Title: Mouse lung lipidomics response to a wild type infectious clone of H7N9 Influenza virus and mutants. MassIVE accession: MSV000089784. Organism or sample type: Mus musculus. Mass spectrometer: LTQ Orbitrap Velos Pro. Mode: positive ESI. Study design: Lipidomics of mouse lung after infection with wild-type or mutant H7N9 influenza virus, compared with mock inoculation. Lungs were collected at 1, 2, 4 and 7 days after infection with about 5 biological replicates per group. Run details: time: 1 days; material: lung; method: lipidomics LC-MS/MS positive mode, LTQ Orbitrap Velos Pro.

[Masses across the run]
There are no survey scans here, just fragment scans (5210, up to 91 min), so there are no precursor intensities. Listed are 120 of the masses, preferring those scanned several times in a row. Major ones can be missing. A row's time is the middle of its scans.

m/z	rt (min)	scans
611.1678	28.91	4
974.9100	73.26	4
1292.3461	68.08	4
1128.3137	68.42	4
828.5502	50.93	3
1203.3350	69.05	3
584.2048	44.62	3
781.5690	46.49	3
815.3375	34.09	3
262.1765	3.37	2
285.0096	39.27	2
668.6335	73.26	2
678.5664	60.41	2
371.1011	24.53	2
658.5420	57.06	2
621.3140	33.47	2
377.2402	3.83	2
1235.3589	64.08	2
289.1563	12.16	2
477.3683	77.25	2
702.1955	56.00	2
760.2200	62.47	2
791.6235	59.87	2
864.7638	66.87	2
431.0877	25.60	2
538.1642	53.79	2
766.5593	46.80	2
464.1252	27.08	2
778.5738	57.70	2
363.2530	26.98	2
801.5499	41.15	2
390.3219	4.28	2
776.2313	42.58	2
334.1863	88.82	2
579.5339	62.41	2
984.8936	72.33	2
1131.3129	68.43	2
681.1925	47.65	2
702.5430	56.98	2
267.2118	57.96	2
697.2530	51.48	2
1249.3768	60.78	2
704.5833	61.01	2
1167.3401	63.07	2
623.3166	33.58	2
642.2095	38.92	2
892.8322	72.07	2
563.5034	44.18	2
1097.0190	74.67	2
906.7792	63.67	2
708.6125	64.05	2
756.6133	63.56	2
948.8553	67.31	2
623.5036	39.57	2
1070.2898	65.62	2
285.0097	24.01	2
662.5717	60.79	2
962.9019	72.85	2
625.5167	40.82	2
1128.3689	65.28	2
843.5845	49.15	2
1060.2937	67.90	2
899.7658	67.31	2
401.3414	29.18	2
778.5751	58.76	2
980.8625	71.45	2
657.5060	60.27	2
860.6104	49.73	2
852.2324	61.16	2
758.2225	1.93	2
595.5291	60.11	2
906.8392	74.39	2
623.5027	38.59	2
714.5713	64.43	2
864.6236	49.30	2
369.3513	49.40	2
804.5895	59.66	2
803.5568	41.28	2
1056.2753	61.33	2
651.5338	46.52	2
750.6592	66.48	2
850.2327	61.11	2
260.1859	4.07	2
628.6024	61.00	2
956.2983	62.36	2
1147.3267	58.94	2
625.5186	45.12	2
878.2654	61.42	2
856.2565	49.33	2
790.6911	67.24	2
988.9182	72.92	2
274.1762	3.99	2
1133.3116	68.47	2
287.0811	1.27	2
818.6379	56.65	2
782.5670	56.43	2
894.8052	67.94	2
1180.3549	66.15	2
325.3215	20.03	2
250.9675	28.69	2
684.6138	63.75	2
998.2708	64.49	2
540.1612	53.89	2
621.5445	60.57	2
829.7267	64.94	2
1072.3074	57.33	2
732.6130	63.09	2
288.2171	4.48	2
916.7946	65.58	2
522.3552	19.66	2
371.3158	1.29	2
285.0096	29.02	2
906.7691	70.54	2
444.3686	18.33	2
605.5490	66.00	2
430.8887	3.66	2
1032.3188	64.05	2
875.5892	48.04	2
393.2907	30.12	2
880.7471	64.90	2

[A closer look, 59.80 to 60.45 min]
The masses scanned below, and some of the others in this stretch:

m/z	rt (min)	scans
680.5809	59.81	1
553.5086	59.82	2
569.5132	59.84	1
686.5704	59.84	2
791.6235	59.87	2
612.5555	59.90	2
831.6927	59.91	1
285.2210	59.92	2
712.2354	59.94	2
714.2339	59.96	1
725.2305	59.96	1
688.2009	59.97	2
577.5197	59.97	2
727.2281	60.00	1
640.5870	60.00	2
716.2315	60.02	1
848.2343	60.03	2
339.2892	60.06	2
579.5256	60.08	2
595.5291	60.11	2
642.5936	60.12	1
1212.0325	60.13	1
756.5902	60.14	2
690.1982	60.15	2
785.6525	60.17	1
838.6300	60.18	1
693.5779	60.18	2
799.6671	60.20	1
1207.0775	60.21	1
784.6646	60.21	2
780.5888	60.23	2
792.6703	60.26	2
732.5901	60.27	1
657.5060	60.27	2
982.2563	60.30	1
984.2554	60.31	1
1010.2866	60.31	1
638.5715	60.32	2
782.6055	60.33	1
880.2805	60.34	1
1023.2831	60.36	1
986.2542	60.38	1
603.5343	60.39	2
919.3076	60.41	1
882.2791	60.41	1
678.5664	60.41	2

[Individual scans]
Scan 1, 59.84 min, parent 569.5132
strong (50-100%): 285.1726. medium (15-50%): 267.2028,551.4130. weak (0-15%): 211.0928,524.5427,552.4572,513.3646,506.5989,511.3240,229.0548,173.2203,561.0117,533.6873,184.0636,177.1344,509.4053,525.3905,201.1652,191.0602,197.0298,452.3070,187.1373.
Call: Best ion formula, uncertain: C35H69O5+. This scan alone may not settle the call. Some main peaks are unassigned, so the spectrum may be mixed.

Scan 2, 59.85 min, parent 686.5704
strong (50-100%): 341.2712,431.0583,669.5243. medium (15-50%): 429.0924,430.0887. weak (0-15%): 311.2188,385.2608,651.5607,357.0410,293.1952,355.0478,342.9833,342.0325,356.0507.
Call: Composition C43H76NO5+; not identified further. This scan alone may not settle the call. Some main peaks are unassigned, so the spectrum may be mixed.

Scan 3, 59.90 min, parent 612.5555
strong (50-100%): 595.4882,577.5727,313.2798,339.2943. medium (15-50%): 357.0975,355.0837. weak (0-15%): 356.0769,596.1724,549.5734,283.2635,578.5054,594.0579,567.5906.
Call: Composition C37H74NO5+; not identified further. Some main peaks are unassigned, so the spectrum may be mixed.

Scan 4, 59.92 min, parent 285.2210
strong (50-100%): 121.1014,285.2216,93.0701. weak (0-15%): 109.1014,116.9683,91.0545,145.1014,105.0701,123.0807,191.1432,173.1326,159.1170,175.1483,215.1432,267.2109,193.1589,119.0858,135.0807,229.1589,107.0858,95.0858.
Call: Composition C20H29O+; not identified further. Class: Prenol lipids.
Peak assignments: 93.0701 = C7H9+; 109.1014 = C8H13+; 121.1014 = C9H13+; 285.2216 = C20H29O+ (precursor)

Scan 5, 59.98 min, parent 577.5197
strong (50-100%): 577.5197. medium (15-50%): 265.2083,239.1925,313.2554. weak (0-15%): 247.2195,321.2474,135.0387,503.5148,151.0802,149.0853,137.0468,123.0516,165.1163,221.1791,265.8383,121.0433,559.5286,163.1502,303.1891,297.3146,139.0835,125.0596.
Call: Composition C37H69O4+; not identified further. This scan alone may not settle the call.

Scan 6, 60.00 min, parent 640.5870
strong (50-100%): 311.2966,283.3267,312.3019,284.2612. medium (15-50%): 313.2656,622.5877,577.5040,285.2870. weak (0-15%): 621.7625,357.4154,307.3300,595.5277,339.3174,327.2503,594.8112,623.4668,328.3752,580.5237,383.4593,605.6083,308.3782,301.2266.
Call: Best ion formula, uncertain: C39H78NO5+.

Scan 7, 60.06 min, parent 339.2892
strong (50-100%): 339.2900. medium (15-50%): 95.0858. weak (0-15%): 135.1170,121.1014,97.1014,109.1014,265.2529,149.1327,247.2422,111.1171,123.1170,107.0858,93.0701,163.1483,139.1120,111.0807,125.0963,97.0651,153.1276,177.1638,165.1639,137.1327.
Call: Composition C21H39O3+; not identified further.
Peak assignments: 93.0701 = C7H9+; 95.0858 = C7H11+; 97.0651 = C6H9O+; 97.1014 = C7H13+; 107.0858 = C8H11+; 109.1014 = C8H13+; 111.0807 = C7H11O+; 111.1171 = C8H15+; 121.1014 = C9H13+; 123.1170 = C9H15+; 125.0963 = C8H13O+; 135.1170 = C10H15+; 137.1327 = C10H17+; 139.1120 = C9H15O+; 149.1327 = C11H17+; 153.1276 = C10H17O+; 163.1483 = C12H19+; 165.1639 = C12H21+; 177.1638 = C13H21+; 247.2422 = C18H31+; 265.2529 = C18H33O+; 339.2900 = C21H39O3+ (precursor)

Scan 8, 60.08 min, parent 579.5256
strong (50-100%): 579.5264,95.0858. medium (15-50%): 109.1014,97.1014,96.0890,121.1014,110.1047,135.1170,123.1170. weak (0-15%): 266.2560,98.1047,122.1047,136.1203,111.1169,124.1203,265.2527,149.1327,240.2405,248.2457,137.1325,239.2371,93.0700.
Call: By mass alone: 149.1327 C11H17+, 137.1325 C10H17+, 135.1170 C10H15+, 123.1170 C9H15+, 121.1014 C9H13+, 111.1169 C8H15+, 109.1014 C8H13+, 97.1014 C7H13+, 95.0858 C7H11+, 93.0700 C7H9+.

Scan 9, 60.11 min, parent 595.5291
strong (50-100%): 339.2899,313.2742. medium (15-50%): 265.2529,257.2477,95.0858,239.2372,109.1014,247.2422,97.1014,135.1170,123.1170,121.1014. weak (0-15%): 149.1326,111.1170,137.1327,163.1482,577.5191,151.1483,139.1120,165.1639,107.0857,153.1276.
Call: C37H71O5+; most likely C37H70O5 as [M+H]+. No structure assigned. Class: Glycerolipids.
Peak assignments: 95.0858 = C7H11+; 97.1014 = C7H13+; 107.0857 = C8H11+; 109.1014 = C8H13+; 111.1170 = C8H15+; 121.1014 = C9H13+; 123.1170 = C9H15+; 135.1170 = C10H15+; 137.1327 = C10H17+; 139.1120 = C9H15O+; 149.1326 = C11H17+; 151.1483 = C11H19+; 153.1276 = C10H17O+; 163.1482 = C12H19+; 165.1639 = C12H21+; 239.2372 = C16H31O+; 247.2422 = C18H31+; 257.2477 = C16H33O2+; 265.2529 = C18H33O+; 313.2742 = C19H37O3+; 339.2899 = C21H39O3+; 577.5191 = C37H69O4+

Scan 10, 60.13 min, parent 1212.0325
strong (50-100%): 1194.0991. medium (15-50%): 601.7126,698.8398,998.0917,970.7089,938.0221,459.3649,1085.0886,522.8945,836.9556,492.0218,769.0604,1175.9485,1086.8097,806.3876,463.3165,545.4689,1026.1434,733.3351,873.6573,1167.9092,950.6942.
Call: Composition C74H140NaO10+; not identified further. This ion alone may not settle the call.

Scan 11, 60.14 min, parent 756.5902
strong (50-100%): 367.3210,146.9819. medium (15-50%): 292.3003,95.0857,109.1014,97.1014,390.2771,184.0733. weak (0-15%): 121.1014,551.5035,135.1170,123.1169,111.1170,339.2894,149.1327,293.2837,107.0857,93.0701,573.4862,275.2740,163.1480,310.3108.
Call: Composition C43H83NO7P+; not identified further. Class: Glycerophospholipids.
Peak assignments: 93.0701 = C7H9+; 95.0857 = C7H11+; 97.1014 = C7H13+; 107.0857 = C8H11+; 109.1014 = C8H13+; 111.1170 = C8H15+; 121.1014 = C9H13+; 123.1169 = C9H15+; 135.1170 = C10H15+; 149.1327 = C11H17+; 184.0733 = C5H15NO4P+; 292.3003 = C20H38N+; 293.2837 = C20H37O+; 339.2894 = C21H39O3+; 367.3210 = C23H43O3+; 390.2771 = C20H41NO4P+; 551.5035 = C35H67O4+; 573.4862 = C37H65O4+

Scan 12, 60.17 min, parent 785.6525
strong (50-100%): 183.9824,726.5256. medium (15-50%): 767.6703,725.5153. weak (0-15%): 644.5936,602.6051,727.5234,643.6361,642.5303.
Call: Composition C45H90N2O6P+; not identified further. This scan alone may not settle the call. Some main peaks are unassigned, so the spectrum may be mixed.

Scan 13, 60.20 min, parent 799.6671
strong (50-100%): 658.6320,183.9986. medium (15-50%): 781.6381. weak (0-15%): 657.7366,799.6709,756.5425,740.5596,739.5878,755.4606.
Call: Best ion formula, uncertain: C46H92N2O6P+. This scan alone may not settle the call.

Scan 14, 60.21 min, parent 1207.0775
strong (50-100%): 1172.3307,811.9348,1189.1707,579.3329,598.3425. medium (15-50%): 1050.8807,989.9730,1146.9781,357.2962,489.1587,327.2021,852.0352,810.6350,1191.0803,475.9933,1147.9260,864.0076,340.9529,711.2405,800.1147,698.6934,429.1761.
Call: Composition C74H144NO10+; not identified further. This ion alone may not settle the call. Some main peaks are unassigned, so the spectrum may be mixed.

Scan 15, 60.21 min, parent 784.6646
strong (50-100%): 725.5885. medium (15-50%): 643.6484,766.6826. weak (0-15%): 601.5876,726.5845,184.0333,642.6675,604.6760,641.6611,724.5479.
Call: Composition C46H90NO8+; not identified further. This scan alone may not settle the call.

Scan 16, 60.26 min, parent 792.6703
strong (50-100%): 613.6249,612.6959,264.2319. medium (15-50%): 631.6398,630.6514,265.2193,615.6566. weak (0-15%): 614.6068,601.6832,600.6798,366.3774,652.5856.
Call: Composition C48H90NO7+; not identified further. This scan alone may not settle the call.

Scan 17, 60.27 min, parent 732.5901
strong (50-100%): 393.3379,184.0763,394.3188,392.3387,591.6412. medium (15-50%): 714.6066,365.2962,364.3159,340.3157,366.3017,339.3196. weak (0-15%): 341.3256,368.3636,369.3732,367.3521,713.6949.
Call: Likely the lipid PC O-33:1 (C41H82NO7P, [M+H]+).

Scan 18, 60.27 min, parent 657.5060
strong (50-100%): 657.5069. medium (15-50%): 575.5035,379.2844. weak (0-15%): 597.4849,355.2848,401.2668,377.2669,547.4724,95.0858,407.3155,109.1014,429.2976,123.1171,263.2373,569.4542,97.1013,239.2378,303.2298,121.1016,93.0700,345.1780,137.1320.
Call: Best ion formula, uncertain: C39H70NaO6+.
Peak assignments: 93.0700 = C7H9+; 95.0858 = C7H11+; 97.1013 = C7H13+; 109.1014 = C8H13+; 121.1016 = C9H13+; 123.1171 = C9H15+; 137.1320 = C10H17+; 239.2378 = C16H31O+; 263.2373 = C18H31O+; 303.2298 = C18H32NaO2+; 355.2848 = C21H39O4+; 377.2669 = C21H38NaO4+; 379.2844 = C23H39O4+; 401.2668 = C23H38NaO4+; 429.2976 = C25H42NaO4+; 597.4849 = C37H66NaO4+; 657.5069 = C39H70NaO6+ (precursor)

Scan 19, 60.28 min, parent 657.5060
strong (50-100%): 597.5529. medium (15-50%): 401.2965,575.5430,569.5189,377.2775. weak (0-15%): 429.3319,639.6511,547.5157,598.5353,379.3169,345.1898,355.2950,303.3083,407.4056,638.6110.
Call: Composition C39H70NaO6+; not identified further. This scan alone may not settle the call.

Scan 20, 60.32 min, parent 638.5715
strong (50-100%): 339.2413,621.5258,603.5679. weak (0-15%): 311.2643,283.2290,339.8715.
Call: Best ion formula, uncertain: C39H76NO5+. Some main peaks are unassigned, so the spectrum may be mixed.

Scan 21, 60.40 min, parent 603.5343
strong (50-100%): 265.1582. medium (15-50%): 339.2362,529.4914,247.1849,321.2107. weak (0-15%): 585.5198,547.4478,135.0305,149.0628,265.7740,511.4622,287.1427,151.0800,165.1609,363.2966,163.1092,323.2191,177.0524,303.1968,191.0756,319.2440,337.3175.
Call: Composition C39H71O4+; not identified further. This scan alone may not settle the call.

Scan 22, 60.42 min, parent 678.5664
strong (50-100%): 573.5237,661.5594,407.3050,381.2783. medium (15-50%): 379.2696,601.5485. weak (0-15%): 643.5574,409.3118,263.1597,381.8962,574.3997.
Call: Composition C41H76NO6+; not identified further. This scan alone may not settle the call.

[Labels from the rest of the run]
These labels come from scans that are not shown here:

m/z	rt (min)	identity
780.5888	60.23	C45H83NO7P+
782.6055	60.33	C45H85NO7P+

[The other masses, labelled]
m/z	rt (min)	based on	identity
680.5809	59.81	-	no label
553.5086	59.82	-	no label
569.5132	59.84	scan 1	tentatively C35H69O5+ (the spectrum may be mixed)
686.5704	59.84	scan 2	probably C43H76NO5+ (the spectrum may be mixed)
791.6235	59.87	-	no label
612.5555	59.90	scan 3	probably C37H74NO5+ (the spectrum may be mixed)
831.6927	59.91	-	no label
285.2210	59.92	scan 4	C20H29O+
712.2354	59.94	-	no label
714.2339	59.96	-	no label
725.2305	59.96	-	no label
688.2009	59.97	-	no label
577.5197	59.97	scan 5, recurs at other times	probably C37H69O4+ (perhaps background, or a peak's tail)
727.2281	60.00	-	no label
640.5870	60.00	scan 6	tentatively C39H78NO5+
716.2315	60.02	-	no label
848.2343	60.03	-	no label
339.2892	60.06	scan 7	C21H39O3+
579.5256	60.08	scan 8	no label
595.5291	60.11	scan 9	probably C37H70O5 [M+H]+
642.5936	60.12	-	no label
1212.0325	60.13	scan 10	probably C74H140NaO10+
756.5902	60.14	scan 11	C43H83NO7P+
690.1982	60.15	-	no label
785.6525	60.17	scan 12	probably C45H90N2O6P+ (the spectrum may be mixed)
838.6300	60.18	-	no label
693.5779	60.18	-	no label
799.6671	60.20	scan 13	tentatively C46H92N2O6P+
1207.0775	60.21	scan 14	probably C74H144NO10+ (the spectrum may be mixed)
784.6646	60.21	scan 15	probably C46H90NO8+
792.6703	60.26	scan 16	probably C48H90NO7+
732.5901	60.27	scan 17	likely PC O-33:1, C41H82NO7P [M+H]+
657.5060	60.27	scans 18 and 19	tentatively C39H70NaO6+
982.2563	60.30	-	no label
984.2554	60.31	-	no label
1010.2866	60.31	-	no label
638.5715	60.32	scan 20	tentatively C39H76NO5+ (the spectrum may be mixed)
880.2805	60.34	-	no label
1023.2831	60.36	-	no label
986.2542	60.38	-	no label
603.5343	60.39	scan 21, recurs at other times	probably C39H71O4+ (perhaps background, or a peak's tail)
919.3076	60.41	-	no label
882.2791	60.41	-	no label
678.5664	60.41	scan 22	probably C41H76NO6+